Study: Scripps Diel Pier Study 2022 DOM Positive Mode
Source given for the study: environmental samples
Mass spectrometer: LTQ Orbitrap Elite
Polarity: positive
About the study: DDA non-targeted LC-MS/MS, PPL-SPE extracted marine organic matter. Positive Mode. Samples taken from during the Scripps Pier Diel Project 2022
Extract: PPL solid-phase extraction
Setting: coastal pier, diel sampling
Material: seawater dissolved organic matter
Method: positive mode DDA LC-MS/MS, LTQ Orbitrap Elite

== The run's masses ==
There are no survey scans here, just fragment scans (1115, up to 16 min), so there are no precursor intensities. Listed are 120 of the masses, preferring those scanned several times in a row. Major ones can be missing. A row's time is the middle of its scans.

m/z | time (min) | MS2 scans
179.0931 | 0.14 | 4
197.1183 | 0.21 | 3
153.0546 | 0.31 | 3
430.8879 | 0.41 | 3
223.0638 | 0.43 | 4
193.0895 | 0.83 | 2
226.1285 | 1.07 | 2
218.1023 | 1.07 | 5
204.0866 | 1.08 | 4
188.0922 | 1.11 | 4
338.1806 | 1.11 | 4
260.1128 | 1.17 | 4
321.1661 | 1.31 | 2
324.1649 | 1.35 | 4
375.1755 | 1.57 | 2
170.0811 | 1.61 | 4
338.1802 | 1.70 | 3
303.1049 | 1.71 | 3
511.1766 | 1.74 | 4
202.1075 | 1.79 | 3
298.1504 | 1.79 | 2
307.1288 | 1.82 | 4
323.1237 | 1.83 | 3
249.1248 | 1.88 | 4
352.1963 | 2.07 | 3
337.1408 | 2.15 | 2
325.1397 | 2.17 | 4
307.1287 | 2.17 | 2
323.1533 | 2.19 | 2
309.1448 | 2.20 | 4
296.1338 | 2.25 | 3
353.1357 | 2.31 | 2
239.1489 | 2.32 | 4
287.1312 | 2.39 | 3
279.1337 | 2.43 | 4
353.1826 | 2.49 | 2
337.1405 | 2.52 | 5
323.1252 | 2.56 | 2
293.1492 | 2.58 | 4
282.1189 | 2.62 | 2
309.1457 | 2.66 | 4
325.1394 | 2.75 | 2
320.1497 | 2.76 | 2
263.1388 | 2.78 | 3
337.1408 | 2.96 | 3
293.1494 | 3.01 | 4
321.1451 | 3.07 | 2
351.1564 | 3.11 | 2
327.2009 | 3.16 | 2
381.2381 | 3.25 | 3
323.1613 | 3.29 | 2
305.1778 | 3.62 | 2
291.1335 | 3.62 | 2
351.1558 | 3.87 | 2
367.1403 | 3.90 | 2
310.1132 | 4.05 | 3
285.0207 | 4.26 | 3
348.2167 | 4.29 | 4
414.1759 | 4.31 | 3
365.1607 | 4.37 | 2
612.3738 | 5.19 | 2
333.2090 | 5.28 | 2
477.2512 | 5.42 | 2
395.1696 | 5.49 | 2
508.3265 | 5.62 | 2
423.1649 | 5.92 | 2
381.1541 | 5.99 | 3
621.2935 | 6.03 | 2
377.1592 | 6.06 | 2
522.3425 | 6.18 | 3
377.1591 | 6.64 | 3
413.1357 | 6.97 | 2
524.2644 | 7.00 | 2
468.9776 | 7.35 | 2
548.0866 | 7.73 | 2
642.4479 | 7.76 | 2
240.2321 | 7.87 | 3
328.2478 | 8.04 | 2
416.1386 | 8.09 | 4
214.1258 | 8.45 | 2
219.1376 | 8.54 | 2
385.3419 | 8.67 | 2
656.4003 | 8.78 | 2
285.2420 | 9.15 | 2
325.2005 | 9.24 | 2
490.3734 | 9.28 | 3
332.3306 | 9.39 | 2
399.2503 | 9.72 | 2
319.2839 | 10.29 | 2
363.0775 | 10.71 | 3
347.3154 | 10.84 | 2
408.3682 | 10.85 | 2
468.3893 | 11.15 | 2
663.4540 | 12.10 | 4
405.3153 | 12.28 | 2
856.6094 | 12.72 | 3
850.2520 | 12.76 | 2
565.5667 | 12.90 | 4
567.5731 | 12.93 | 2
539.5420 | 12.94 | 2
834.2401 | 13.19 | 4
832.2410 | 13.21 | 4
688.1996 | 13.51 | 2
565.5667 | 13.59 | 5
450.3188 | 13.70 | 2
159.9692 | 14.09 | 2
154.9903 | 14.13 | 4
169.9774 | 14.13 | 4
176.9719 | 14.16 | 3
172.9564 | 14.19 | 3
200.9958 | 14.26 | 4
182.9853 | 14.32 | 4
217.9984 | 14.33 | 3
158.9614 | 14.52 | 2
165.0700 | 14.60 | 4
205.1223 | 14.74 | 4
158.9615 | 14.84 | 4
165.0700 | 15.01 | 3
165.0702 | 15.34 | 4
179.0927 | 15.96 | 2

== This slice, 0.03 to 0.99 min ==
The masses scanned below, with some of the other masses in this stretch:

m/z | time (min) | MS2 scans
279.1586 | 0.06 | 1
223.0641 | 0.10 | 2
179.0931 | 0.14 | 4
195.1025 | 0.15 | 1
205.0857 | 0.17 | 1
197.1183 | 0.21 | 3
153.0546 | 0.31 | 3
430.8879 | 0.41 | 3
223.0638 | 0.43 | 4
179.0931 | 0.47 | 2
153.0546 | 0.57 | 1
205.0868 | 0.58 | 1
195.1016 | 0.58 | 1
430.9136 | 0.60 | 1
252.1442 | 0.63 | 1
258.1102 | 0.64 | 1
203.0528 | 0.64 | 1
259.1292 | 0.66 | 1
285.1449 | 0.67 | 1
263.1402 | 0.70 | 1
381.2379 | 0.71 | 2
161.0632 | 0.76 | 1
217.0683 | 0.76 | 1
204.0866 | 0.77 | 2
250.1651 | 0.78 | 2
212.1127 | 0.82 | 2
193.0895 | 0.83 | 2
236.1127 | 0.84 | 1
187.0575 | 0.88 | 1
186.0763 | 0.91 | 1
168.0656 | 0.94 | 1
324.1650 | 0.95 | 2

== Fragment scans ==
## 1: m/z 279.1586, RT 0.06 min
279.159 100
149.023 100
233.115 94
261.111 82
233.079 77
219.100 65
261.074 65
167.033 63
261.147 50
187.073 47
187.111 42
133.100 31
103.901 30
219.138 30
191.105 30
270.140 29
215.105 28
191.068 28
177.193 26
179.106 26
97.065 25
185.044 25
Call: The ion is C16H23O4+. (p = 0.99).
Assigned peaks:
  279.159 C16H23O4+ precursor
  261.147 C16H21O3+ loss of H2O
  233.115 C14H17O3+ loss of C2H6O
  219.138 C14H19O2+ loss of C2H4O2
  219.100 C13H15O3+ loss of C3H8O
  215.105 C14H15O2+
  187.111 C13H15O+ loss of C3H8O3
  179.106 C11H15O2+
  167.033 C8H7O4+
  149.023 C8H5O3+
  133.100 C10H13+
  97.065 C6H9O+

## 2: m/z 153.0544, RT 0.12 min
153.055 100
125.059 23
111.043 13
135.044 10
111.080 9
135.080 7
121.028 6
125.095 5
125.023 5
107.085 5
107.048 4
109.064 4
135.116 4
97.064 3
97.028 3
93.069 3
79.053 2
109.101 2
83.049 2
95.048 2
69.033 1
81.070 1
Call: The ion is C8H9O3+. (p = 1.00).
Assigned peaks:
  153.055 C8H9O3+ precursor
  135.044 C8H7O2+ loss of H2O
  125.059 C7H9O2+ loss of CO
  125.023 C6H5O3+ loss of C2H4
  121.028 C7H5O2+ loss of CH4O
  111.043 C6H7O2+ loss of C2H2O
  109.064 C7H9O+ loss of CO2
  107.048 C7H7O+ loss of CH2O2
  97.064 C6H9O+ loss of C2O2
  97.028 C5H5O2+ loss of C3H4O
  95.048 C6H7O+ loss of C2H2O2
  83.049 C5H7O+ loss of C3H2O2
  81.070 C6H9+ loss of C2O3
  79.053 C6H7+ loss of C2H2O3
  69.033 C4H5O+ loss of C4H4O2

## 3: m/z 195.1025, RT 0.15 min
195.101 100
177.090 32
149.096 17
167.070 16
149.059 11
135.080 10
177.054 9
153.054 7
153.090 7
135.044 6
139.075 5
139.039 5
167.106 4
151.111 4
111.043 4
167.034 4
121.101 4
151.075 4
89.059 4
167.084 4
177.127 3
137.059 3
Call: Neutral losses: H2O to 177.090, CH2O2 to 149.096, C2H6O to 149.059, C4H8 to 139.039. By mass alone: 167.106 C10H15O2+, 151.075 C9H11O2+, 149.096 C10H13O+, 139.075 C8H11O2+, 139.039 C7H7O3+, 135.080 C9H11O+, 121.101 C9H13+, 111.043 C6H7O2+, 89.059 C4H9O2+. No formula scored well. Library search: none.

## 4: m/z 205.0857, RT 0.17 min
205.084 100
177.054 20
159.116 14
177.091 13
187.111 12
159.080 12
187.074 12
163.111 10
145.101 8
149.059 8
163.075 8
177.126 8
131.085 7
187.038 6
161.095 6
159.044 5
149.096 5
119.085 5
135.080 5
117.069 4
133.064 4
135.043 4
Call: The ion is C12H13O3+. (p = 1.00).
Assigned peaks:
  205.084 C12H13O3+ precursor
  187.074 C12H11O2+ loss of H2O
  177.091 C11H13O2+ loss of CO
  177.054 C10H9O3+ loss of C2H4
  163.075 C10H11O2+ loss of C2H2O
  161.095 C11H13O+ loss of CO2
  159.080 C11H11O+ loss of CH2O2
  159.044 C10H7O2+ loss of C2H6O
  149.096 C10H13O+ loss of C2O2
  149.059 C9H9O2+ loss of C3H4O
  135.080 C9H11O+ loss of C3H2O2
  135.043 C8H7O2+ loss of C4H6O
  133.064 C9H9O+ loss of C3H4O2
  131.085 C10H11+ loss of C2H2O3
  119.085 C9H11+ loss of C3H2O3
  117.069 C9H9+ loss of C3H4O3

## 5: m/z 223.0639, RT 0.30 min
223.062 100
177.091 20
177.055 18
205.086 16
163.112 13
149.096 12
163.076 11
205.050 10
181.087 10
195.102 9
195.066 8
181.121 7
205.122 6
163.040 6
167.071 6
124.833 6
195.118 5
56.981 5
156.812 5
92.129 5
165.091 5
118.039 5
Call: Likely calcium adduct ion: CaC10H15O3+. (p = 0.66)

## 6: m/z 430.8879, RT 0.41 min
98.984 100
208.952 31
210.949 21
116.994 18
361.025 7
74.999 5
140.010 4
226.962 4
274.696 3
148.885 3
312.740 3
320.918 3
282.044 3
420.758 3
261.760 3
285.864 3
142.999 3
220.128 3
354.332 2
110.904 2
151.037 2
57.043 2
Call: Likely inorganic or metal-containing ion. (p = 0.80)

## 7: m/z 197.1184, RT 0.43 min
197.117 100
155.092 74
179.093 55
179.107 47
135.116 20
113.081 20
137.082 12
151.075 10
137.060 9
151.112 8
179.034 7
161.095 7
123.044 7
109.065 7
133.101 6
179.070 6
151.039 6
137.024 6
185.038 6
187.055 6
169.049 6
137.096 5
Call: Neutral losses: H2O to 179.107, CH2O2 to 151.112. By mass alone: 151.112 C10H15O+, 151.075 C9H11O2+, 137.096 C9H13O+, 137.060 C8H9O2+, 135.116 C10H15+, 133.101 C10H13+, 123.044 C7H7O2+, 109.065 C7H9O+. No formula scored well. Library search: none.

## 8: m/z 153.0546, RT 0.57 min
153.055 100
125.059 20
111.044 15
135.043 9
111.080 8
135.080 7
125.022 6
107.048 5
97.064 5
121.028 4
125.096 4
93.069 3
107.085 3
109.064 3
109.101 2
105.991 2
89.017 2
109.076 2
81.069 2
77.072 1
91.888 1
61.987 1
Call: Likely formula C8H8O3 ([M+H]+, ion C8H9O3+). (p = 0.72).
Assigned peaks:
  153.055 C8H9O3+ precursor
  135.043 C8H7O2+ loss of H2O
  125.059 C7H9O2+ loss of CO
  121.028 C7H5O2+ loss of CH4O
  111.044 C6H7O2+ loss of C2H2O
  109.064 C7H9O+ loss of CO2
  107.048 C7H7O+ loss of CH2O2
  97.064 C6H9O+ loss of C2O2
  81.069 C6H9+ loss of C2O3

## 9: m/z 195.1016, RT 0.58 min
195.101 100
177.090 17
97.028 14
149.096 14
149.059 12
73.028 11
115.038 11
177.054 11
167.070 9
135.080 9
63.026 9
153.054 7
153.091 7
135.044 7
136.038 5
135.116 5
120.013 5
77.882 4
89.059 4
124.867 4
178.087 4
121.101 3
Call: The ion is C11H15O3+. (p = 0.99).
Assigned peaks:
  195.101 C11H15O3+ precursor
  177.090 C11H13O2+ loss of H2O
  167.070 C9H11O3+ loss of C2H4
  153.091 C9H13O2+ loss of C2H2O
  153.054 C8H9O3+ loss of C3H6
  149.096 C10H13O+ loss of CH2O2
  149.059 C9H9O2+ loss of C2H6O
  135.080 C9H11O+ loss of C2H4O2
  135.044 C8H7O2+ loss of C3H8O
  121.101 C9H13+ loss of C2H2O3
  115.038 C5H7O3+ loss of C6H8
  97.028 C5H5O2+ loss of C6H10O
  73.028 C3H5O2+

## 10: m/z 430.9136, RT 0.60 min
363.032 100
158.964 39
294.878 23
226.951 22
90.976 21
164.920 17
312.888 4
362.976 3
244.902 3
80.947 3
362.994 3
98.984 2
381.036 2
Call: Likely salt cluster ion. (p = 0.80)

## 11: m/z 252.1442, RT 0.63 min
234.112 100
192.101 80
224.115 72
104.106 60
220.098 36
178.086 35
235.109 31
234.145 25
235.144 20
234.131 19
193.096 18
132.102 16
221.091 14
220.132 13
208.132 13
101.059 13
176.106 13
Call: By mass alone: 132.102 C6H14NO2+, 104.106 C5H14NO+, 101.059 C5H9O2+. Possible markers: 104.106 (choline). No formula scored well. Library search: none.

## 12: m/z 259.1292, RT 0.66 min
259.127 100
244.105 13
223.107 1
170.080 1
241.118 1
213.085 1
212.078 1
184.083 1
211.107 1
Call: Likely formula C11H18N2O5 ([M+H]+, ion C11H19N2O5+). (p = 0.98). Likely class: Carboxylic acids and derivatives.
Assigned peaks:
  259.127 C11H19N2O5+ precursor
  244.105 C10H16N2O5+•
  241.118 C11H17N2O4+ loss of H2O
  223.107 C11H15N2O3+ loss of 2 H2O
  213.085 C9H13N2O4+ loss of C2H6O
  211.107 C10H15N2O3+ loss of CH4O2
  170.080 C8H12NO3+ loss of C3H7NO2
Chance of each structure for C11H18N2O5 [M+H]+:
  aplysiapalythine C, CN=C1CC(O)(CO)CC(NCC(=O)O)=C1OC, p=39%
  other, p=61%

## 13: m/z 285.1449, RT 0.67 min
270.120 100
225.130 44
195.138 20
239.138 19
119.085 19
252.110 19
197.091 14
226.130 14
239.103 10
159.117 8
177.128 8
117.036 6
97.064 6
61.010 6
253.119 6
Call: Neutral losses: CH2O2 to 239.138. By mass alone: 159.117 C12H15+, 119.085 C9H11+, 97.064 C6H9O+. No formula scored well. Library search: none.

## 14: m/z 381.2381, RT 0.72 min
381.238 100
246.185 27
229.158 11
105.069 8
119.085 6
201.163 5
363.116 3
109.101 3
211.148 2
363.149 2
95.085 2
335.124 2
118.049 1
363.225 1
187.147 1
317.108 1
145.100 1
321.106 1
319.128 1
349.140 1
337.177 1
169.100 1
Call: Best formula C20H32N2O5 as [M+H]+; not identified further.
Assigned peaks:
  381.238 C20H33N2O5+ precursor
  246.185 C16H24NO+
  229.158 C16H21O+
  201.163 C15H21+
  119.085 C9H11+
  118.049 C4H8NO3+
  109.101 C8H13+
  105.069 C8H9+
  95.085 C7H11+

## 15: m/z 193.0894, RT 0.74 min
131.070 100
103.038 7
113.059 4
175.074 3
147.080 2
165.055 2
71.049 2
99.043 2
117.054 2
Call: Likely formula C8H17O3S ([M]+, ion C8H17O3S+). (p = 0.83).
Assigned peaks:
  131.070 C6H11O3+ loss of C2H6S
  113.059 C6H9O2+
  103.038 C4H7O3+ loss of C4H10S
Chance of each structure for C8H17O3S [M]+:
  COC(=O)CC(O)CC[S+](C)C (in silico), p=19%
  other, p=81%

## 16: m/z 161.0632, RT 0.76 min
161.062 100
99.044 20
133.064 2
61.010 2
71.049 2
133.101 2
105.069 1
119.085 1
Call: Best ion formula, uncertain: C7H13O2S+. (p = 0.84).
Assigned peaks:
  161.062 C7H13O2S+ precursor
  99.044 C5H7O2+ loss of C2H6S
  71.049 C4H7O+ loss of C3H6OS
  61.010 C2H5S+
Chance of each structure for C7H13O2S [M]+:
  [(E)-4-methoxy-4-oxobut-2-enyl]-dimethylsulfanium, COC(=O)C=CC[S+](C)C, p=10%
  C=C(C[S+](C)C)C(=O)OC (in silico), p=5%
  CC(=O)C(=O)CC[S+](C)C (in silico), p=4%
  other, p=81%

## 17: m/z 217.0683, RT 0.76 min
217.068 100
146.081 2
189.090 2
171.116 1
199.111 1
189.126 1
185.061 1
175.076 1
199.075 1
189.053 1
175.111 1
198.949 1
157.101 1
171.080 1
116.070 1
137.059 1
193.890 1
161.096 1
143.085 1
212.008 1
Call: By mass alone: 143.085 C11H11+. No formula scored well. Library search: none.

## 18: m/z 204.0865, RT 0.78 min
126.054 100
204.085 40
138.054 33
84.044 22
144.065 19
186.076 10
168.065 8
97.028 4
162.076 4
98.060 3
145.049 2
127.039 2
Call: The ion is C8H14NO5+. (p = 1.00). Likely class: Organooxygen compounds.
Assigned peaks:
  204.085 C8H14NO5+ precursor
  186.076 C8H12NO4+ loss of H2O
  168.065 C8H10NO3+ loss of 2 H2O
  144.065 C6H10NO3+ loss of C2H4O2
  138.054 C7H8NO2+
  126.054 C6H8NO2+ loss of C2H6O3
  84.044 C4H6NO+

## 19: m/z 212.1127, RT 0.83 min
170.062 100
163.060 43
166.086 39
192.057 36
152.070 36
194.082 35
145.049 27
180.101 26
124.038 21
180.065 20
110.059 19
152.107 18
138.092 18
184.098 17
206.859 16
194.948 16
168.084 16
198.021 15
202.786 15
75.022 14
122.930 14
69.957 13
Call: No formula scored well. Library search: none.

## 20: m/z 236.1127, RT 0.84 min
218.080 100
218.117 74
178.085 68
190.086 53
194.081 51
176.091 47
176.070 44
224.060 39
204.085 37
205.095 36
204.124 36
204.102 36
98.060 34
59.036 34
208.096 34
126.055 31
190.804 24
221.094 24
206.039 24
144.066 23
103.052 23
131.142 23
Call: The ion is C9H18NO6+. Another ion of the same compound would help confirm this.

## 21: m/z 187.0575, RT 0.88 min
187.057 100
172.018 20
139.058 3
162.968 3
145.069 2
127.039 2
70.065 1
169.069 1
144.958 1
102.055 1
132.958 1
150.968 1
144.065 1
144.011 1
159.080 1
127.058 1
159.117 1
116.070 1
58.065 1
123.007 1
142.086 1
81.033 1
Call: Best ion formula, uncertain: C6H12NaO5+. The call may need more than this one scan.

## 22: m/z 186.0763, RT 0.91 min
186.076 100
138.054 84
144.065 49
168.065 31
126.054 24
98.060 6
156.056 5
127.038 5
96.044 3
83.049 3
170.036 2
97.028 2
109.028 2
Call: The ion is C8H12NO4+. (p = 1.00). Likely class: Organooxygen compounds.
Assigned peaks:
  186.076 C8H12NO4+ precursor
  168.065 C8H10NO3+ loss of H2O
  144.065 C6H10NO3+ loss of C2H2O
  138.054 C7H8NO2+ loss of CH4O2
  127.038 C6H7O3+ loss of C2H5NO
  126.054 C6H8NO2+ loss of C2H4O2
  98.060 C5H8NO+ loss of C3H4O3

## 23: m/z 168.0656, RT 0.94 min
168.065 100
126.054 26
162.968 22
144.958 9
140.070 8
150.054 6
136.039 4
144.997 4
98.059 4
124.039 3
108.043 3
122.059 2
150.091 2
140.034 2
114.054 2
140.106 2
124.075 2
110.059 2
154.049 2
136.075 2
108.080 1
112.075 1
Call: The ion is C8H10NO3+. May be an in-source fragment. (p = 0.98).
Assigned peaks:
  168.065 C8H10NO3+ precursor
  154.049 C7H8NO3+ loss of CH2
  150.054 C8H8NO2+ loss of H2O
  140.070 C7H10NO2+ loss of CO
  140.034 C6H6NO3+ loss of C2H4
  136.039 C7H6NO2+ loss of CH4O
  126.054 C6H8NO2+ loss of C2H2O
  124.075 C7H10NO+ loss of CO2
  124.039 C6H6NO2+ loss of C2H4O
  122.059 C7H8NO+ loss of CH2O2
  114.054 C5H8NO2+ loss of C3H2O
  112.075 C6H10NO+ loss of C2O2
  110.059 C6H8NO+ loss of C2H2O2
  108.043 C6H6NO+ loss of C2H4O2
  98.059 C5H8NO+ loss of C3H2O2

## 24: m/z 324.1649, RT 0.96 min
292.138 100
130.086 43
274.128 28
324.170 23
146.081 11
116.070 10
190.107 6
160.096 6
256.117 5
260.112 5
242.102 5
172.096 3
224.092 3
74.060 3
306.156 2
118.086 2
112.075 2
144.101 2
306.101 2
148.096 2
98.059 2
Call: The ion is C13H26NO8+. (p = 1.00). Likely class: Organooxygen compounds.
Assigned peaks:
  292.138 C12H22NO7+ loss of CH4O
  274.128 C12H20NO6+
  260.112 C11H18NO6+
  256.117 C12H18NO5+
  242.102 C11H16NO5+
  190.107 C8H16NO4+
  160.096 C7H14NO3+
  146.081 C6H12NO3+
  130.086 C6H12NO2+
  116.070 C5H10NO2+

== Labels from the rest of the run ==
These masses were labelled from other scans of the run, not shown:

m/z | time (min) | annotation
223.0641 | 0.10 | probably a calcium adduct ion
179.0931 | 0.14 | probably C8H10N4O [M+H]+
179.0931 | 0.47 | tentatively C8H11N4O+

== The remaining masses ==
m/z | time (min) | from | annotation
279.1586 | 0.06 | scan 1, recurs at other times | C16H23O4+ (perhaps background, or a peak's tail)
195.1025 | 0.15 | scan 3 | unlabelled
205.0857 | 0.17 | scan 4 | C12H13O3+
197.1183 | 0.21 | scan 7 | unlabelled
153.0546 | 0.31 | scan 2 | C8H9O3+
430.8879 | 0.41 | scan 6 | probably an inorganic or metal-containing ion
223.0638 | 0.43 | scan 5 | probably a calcium adduct ion
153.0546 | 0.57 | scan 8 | probably C8H8O3 [M+H]+
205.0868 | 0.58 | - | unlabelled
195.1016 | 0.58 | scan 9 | C11H15O3+
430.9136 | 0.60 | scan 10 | probably a salt cluster ion
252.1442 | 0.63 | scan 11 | unlabelled
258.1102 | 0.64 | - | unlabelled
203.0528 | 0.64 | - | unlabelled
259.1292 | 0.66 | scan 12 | probably C11H18N2O5 [M+H]+
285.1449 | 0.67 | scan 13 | unlabelled
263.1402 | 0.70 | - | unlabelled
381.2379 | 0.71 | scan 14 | probably C20H32N2O5 [M+H]+
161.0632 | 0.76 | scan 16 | tentatively C7H13O2S+
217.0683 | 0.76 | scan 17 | unlabelled
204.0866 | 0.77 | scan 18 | C8H14NO5+
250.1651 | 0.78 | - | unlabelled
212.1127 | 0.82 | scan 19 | unlabelled
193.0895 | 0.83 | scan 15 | probably C8H17O3S [M]+
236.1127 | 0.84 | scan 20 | probably C9H18NO6+
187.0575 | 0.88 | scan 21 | tentatively C6H12NaO5+
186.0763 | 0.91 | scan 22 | C8H12NO4+
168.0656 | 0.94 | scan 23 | C8H10NO3+
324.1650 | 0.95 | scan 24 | C13H26NO8+